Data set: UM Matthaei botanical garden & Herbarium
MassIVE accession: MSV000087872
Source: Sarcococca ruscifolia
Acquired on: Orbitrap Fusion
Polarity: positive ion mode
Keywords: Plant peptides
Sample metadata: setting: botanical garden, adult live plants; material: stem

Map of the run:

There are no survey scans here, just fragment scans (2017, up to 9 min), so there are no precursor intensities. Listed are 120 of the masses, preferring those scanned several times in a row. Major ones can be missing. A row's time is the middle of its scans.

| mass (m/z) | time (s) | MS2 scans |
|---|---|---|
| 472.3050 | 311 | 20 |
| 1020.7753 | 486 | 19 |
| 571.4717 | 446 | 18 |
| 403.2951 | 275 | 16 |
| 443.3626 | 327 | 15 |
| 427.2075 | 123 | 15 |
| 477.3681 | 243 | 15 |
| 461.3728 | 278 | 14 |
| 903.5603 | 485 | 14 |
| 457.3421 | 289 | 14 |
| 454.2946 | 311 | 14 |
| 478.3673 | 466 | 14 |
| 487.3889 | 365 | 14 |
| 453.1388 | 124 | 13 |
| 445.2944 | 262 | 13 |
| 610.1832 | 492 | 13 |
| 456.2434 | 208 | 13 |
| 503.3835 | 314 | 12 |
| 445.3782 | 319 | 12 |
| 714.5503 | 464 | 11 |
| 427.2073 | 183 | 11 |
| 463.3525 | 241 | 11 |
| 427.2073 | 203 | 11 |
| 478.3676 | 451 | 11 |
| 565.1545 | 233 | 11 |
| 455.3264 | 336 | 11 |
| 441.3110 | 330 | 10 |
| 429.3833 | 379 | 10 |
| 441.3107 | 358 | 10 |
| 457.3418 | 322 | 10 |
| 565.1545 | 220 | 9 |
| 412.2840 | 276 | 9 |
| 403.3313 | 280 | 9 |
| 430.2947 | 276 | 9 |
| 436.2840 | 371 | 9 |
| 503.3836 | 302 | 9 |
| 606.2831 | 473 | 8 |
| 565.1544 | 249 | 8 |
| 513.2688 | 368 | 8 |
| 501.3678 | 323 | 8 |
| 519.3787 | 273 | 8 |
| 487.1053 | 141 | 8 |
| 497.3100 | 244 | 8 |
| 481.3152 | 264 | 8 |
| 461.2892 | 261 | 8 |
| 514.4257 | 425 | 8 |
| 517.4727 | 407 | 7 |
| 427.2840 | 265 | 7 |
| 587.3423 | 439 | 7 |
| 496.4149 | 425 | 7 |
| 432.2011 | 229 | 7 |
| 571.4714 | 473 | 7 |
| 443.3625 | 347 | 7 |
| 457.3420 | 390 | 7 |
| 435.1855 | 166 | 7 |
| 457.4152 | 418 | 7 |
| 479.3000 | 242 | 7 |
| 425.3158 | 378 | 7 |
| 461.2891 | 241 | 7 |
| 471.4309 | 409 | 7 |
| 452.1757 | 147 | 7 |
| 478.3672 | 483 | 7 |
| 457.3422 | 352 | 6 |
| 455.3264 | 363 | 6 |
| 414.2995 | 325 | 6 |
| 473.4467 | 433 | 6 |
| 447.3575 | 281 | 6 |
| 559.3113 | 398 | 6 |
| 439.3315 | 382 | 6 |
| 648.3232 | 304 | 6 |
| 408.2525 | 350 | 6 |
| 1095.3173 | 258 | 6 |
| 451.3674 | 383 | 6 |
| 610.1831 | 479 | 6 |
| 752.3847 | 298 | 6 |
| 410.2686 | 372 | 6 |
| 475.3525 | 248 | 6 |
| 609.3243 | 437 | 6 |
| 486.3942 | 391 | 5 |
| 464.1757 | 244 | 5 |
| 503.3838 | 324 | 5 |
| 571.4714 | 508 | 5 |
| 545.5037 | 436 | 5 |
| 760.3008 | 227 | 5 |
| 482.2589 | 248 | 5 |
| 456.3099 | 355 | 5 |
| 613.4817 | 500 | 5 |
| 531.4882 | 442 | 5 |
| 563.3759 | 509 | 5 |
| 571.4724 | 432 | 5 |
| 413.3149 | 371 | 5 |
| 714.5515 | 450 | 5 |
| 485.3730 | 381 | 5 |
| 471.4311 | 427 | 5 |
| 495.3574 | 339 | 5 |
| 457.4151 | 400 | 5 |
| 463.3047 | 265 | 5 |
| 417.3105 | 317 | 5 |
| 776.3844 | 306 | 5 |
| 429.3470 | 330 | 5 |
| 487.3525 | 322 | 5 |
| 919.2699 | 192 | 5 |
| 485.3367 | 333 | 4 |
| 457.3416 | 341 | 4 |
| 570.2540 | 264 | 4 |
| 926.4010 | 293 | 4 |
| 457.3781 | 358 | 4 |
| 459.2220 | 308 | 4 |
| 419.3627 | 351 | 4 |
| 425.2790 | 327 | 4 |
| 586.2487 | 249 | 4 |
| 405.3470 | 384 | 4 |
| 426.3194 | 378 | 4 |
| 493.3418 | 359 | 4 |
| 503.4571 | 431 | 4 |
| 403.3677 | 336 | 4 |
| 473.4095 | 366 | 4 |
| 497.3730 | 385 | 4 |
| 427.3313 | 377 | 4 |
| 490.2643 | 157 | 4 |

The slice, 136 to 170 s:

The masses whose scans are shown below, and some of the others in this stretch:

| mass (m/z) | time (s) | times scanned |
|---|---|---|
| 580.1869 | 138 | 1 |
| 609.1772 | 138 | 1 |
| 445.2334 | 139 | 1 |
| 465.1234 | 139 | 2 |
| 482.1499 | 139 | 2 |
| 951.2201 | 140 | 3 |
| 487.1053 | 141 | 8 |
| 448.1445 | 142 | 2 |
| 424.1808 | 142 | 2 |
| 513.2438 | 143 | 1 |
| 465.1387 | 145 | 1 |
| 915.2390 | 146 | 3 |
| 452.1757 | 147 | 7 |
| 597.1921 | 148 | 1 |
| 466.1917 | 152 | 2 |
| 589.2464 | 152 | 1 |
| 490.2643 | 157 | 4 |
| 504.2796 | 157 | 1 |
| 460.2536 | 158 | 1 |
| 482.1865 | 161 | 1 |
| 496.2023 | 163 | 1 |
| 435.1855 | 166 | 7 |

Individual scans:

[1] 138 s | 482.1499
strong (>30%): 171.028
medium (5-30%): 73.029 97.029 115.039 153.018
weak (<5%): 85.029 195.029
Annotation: C18H28NO14+; most likely C18H24O14 as [M+NH4]+. No structure assigned.
Annotated peaks: 195.029 = C9H7O5+; 171.028 = C7H7O5+; 153.018 = C7H5O4+; 115.039 = C5H7O3+; 97.029 = C5H5O2+; 85.029 = C4H5O2+; 73.029 = C3H5O2+

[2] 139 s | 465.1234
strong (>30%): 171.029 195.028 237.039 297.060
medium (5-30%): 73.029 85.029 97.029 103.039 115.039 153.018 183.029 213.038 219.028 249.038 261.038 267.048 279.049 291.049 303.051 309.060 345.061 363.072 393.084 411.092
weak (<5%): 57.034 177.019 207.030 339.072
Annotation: Appears at about the same time as scan 1, and together they fit one molecule, C18H24O14, as [M+NH4]+ there and [M+H]+ here. That would make the ion C18H25O14+.
Annotated peaks: 411.092 = C18H19O11+ loss of 3 H2O; 345.061 = C17H13O8+; 297.060 = C13H13O8+; 249.038 = C12H9O6+; 237.039 = C11H9O6+; 219.028 = C11H7O5+; 213.038 = C9H9O6+; 207.030 = C10H7O5+; 195.028 = C9H7O5+; 183.029 = C8H7O5+; 177.019 = C9H5O4+; 171.029 = C7H7O5+; 153.018 = C7H5O4+; 115.039 = C5H7O3+; 103.039 = C4H7O3+; 97.029 = C5H5O2+; 85.029 = C4H5O2+; 73.029 = C3H5O2+; 57.034 = C3H5O+

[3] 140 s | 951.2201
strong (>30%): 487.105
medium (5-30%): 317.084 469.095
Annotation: Appears at about the same time as scan 1, and the two masses fit one molecule, C18H24O14, as [M+NH4]+ there and [2M+Na]+ here. That would make the ion C36H48NaO28+.
Annotated peaks: 487.105 = C18H24NaO14+; 469.095 = C18H22NaO13+; 317.084 = C11H18NaO9+

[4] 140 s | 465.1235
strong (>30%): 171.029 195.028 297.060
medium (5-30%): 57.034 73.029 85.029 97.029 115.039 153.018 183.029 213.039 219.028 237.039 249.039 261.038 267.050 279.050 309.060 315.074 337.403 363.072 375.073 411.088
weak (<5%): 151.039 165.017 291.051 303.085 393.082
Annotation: Elutes with scan 1, and together they fit one molecule, C18H24O14, as [M+NH4]+ there and [M+H]+ here. That would make the ion C18H25O14+.
Annotated peaks: 393.082 = C18H17O10+; 363.072 = C17H15O9+; 297.060 = C13H13O8+; 267.050 = C12H11O7+; 249.039 = C12H9O6+; 237.039 = C11H9O6+; 219.028 = C11H7O5+; 213.039 = C9H9O6+; 195.028 = C9H7O5+; 183.029 = C8H7O5+; 171.029 = C7H7O5+; 153.018 = C7H5O4+; 151.039 = C8H7O3+; 115.039 = C5H7O3+; 97.029 = C5H5O2+; 85.029 = C4H5O2+; 73.029 = C3H5O2+; 57.034 = C3H5O+

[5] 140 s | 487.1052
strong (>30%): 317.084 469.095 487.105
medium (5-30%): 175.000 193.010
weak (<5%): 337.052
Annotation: Comes out with scan 1, and the two masses fit one molecule, C18H24O14, as [M+NH4]+ there and [M+Na]+ here. So this ion is probably C18H24NaO14+.
Annotated peaks: 487.105 = precursor; 469.095 = C18H22NaO13+ loss of H2O; 337.052 = C13H14NaO9+; 317.084 = C11H18NaO9+; 193.010 = C7H6NaO5+; 175.000 = C7H4NaO4+

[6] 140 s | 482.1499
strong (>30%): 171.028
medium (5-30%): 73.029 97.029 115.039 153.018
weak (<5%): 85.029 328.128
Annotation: C18H28NO14+; most likely C18H24O14 as [M+NH4]+. No structure assigned.
Annotated peaks: 171.028 = C7H7O5+; 153.018 = C7H5O4+; 115.039 = C5H7O3+; 97.029 = C5H5O2+; 85.029 = C4H5O2+; 73.029 = C3H5O2+

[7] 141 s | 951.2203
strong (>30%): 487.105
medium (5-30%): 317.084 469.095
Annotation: Comes out with scan 1, and the two masses fit one molecule, C18H24O14, as [M+NH4]+ there and [2M+Na]+ here. The ion is then C36H48NaO28+.
Annotated peaks: 487.105 = C18H24NaO14+; 469.095 = C18H22NaO13+; 317.084 = C11H18NaO9+

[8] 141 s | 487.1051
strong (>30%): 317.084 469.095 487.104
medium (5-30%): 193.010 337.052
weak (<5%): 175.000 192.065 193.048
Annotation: Appears at about the same time as scan 1, and the two masses fit one molecule, C18H24O14, as [M+NH4]+ there and [M+Na]+ here. The ion is then C18H24NaO14+.
Annotated peaks: 487.104 = precursor; 469.095 = C18H22NaO13+ loss of H2O; 337.052 = C13H14NaO9+; 317.084 = C11H18NaO9+; 193.048 = C8H10NaO4+; 193.010 = C7H6NaO5+; 175.000 = C7H4NaO4+

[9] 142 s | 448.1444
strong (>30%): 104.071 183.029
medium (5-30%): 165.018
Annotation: The ion is C18H26NO12+. A better scan would help confirm this.
Annotated peaks: 183.029 = C8H7O5+; 165.018 = C8H5O4+; 104.071 = C4H10NO2+

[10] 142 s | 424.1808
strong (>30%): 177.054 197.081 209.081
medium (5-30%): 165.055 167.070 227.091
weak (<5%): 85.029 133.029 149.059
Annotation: C17H30NO11+; most likely C17H26O11 as [M+NH4]+. No structure assigned.
Possible structures for C17H26O11 [M+NH4]+ (probability): COc1cc(C(O)C(O)CO)cc(OC)c1OC1OC(CO)C(O)C(O)C1O: 0.10; none of these: 0.90
Annotated peaks: 227.091 = C11H15O5+; 209.081 = C11H13O4+; 197.081 = C10H13O4+; 177.054 = C10H9O3+; 167.070 = C9H11O3+; 165.055 = C9H9O3+; 149.059 = C9H9O2+; 133.029 = C8H5O2+; 85.029 = C4H5O2+

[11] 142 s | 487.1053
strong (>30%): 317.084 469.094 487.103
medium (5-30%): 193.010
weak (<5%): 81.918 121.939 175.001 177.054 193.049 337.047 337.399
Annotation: Appears at about the same time as scan 1, and together they fit one molecule, C18H24O14, as [M+NH4]+ there and [M+Na]+ here. That would make the ion C18H24NaO14+.
Annotated peaks: 487.103 = precursor; 469.094 = C18H22NaO13+ loss of H2O; 317.084 = C11H18NaO9+; 193.049 = C10H9O4+; 193.010 = C7H6NaO5+; 177.054 = C10H9O3+; 175.001 = C7H4NaO4+

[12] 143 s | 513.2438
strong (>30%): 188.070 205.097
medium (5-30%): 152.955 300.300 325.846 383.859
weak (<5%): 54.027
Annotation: Formula candidates: C24H37N2O10+, score 0.17.

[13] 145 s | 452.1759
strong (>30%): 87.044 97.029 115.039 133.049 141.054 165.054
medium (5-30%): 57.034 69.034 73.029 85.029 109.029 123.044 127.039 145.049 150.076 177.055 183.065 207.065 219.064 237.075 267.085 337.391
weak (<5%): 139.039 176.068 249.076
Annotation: The ion is C18H30NO12+.
Annotated peaks: 237.075 = C12H13O5+; 219.064 = C12H11O4+; 207.065 = C11H11O4+; 183.065 = C9H11O4+; 177.055 = C10H9O3+; 165.054 = C9H9O3+; 150.076 = C5H12NO4+; 145.049 = C6H9O4+; 141.054 = C7H9O3+; 139.039 = C7H7O3+; 133.049 = C5H9O4+; 127.039 = C6H7O3+; 123.044 = C7H7O2+; 115.039 = C5H7O3+; 109.029 = C6H5O2+; 97.029 = C5H5O2+; 87.044 = C4H7O2+; 85.029 = C4H5O2+; 73.029 = C3H5O2+; 69.034 = C4H5O+; 57.034 = C3H5O+

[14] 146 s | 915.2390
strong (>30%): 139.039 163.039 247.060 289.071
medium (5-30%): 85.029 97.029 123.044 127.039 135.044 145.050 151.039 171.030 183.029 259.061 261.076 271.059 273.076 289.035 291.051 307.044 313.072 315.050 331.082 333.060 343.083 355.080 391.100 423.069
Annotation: By mass alone: 145.050 C6H9O4+, 139.039 C7H7O3+, 127.039 C6H7O3+, 123.044 C7H7O2+.

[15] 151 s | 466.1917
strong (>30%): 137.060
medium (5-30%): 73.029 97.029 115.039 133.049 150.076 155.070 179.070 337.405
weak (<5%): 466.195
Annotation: C19H32NO12+; most likely C19H28O12 as [M+NH4]+. No structure assigned.
Annotated peaks: 466.195 = precursor; 179.070 = C10H11O3+; 155.070 = C8H11O3+; 150.076 = C5H12NO4+; 137.060 = C8H9O2+; 133.049 = C5H9O4+; 115.039 = C5H7O3+; 97.029 = C5H5O2+; 73.029 = C3H5O2+

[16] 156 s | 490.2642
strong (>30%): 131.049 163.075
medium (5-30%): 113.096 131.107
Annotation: By mass alone: 131.107 C7H15O2+, 113.096 C7H13O+.

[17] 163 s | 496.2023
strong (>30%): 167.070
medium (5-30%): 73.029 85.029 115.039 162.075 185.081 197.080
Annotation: Tentatively COc1cc(OC2OC(COC3OCC(O)C(O)C3O)C(O)C(O)C2O)cc(OC)c1OC or a related isomer (C20H30O13, [M+NH4]+).
Annotated peaks: 197.080 = C10H13O4+; 185.081 = C9H13O4+; 167.070 = C9H11O3+; 162.075 = C6H12NO4+; 115.039 = C5H7O3+; 85.029 = C4H5O2+; 73.029 = C3H5O2+

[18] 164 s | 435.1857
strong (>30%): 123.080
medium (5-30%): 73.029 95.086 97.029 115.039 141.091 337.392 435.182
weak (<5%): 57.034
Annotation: Ion formula probably C19H31O11+.
Annotated peaks: 435.182 = precursor; 141.091 = C8H13O2+; 123.080 = C8H11O+; 115.039 = C5H7O3+; 97.029 = C5H5O2+; 95.086 = C7H11+; 73.029 = C3H5O2+; 57.034 = C3H5O+

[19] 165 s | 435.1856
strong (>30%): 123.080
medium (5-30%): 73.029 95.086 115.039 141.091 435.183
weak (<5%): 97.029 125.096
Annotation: Ion formula probably C19H31O11+.
Annotated peaks: 435.183 = precursor; 141.091 = C8H13O2+; 125.096 = C8H13O+; 123.080 = C8H11O+; 115.039 = C5H7O3+; 97.029 = C5H5O2+; 95.086 = C7H11+; 73.029 = C3H5O2+

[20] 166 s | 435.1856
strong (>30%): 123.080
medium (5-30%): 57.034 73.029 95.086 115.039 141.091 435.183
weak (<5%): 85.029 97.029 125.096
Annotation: Ion formula probably C19H31O11+.
Annotated peaks: 435.183 = precursor; 141.091 = C8H13O2+; 125.096 = C8H13O+; 123.080 = C8H11O+; 115.039 = C5H7O3+; 97.029 = C5H5O2+; 95.086 = C7H11+; 85.029 = C4H5O2+; 73.029 = C3H5O2+; 57.034 = C3H5O+

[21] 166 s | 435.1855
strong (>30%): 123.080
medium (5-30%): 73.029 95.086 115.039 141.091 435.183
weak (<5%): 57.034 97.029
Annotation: Ion formula probably C19H31O11+.
Annotated peaks: 435.183 = precursor; 141.091 = C8H13O2+; 123.080 = C8H11O+; 115.039 = C5H7O3+; 97.029 = C5H5O2+; 95.086 = C7H11+; 73.029 = C3H5O2+; 57.034 = C3H5O+

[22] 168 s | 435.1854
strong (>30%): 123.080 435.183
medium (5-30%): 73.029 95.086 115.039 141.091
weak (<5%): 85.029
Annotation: Ion formula probably C19H31O11+.
Annotated peaks: 435.183 = precursor; 141.091 = C8H13O2+; 123.080 = C8H11O+; 115.039 = C5H7O3+; 95.086 = C7H11+; 85.029 = C4H5O2+; 73.029 = C3H5O2+

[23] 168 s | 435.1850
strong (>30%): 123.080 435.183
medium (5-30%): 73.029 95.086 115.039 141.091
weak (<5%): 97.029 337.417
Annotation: Formula candidates: C19H31O11+, score 0.72. The first would be C19H30O11 as [M+H]+. Under C19H31O11+: assigned product ions: 141.091 C8H13O2+, 123.080 C8H11O+, 115.039 C5H7O3+, 97.029 C5H5O2+, 95.086 C7H11+, 73.029 C3H5O2+.

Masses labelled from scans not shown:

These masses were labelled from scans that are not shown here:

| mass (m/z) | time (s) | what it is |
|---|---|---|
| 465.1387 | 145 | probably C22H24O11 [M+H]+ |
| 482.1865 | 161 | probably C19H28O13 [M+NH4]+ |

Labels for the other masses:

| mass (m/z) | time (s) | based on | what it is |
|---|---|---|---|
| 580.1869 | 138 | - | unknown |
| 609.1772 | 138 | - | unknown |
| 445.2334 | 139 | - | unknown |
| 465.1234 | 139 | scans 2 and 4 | probably C18H24O14 [M+H]+ |
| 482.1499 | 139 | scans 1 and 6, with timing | probably [M+NH4]+ of the molecule that gives 465.1234 (C18H24O14) |
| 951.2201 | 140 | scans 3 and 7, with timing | probably [2M+Na]+ of the molecule that gives 465.1234 (C18H24O14) |
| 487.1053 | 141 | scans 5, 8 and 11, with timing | probably [M+Na]+ of the molecule that gives 465.1234 (C18H24O14) |
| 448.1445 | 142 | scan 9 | probably C18H26NO12+ |
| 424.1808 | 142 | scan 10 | probably C17H26O11 [M+NH4]+ |
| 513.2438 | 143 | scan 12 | unknown |
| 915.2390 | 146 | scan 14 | unknown |
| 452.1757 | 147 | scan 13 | C18H30NO12+ |
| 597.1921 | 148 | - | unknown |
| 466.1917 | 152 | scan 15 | probably C19H28O12 [M+NH4]+ |
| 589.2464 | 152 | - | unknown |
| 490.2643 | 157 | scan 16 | unknown |
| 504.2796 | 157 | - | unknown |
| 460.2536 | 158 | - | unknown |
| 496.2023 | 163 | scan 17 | tentatively COc1cc(OC2OC(COC3OCC(O)C(O)C3O)C(O)C(O)C2O)cc(OC)c1OC or an isomer, C20H30O13 [M+NH4]+ |
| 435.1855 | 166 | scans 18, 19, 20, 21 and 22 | tentatively C19H31O11+ |

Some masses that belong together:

- At 139 s, 4 masses probably come from one molecule, C18H24O14: 465.1234 [M+H]+, 487.1053 [M+Na]+, 482.1499 [M+NH4]+ and 951.2201 [2M+Na]+.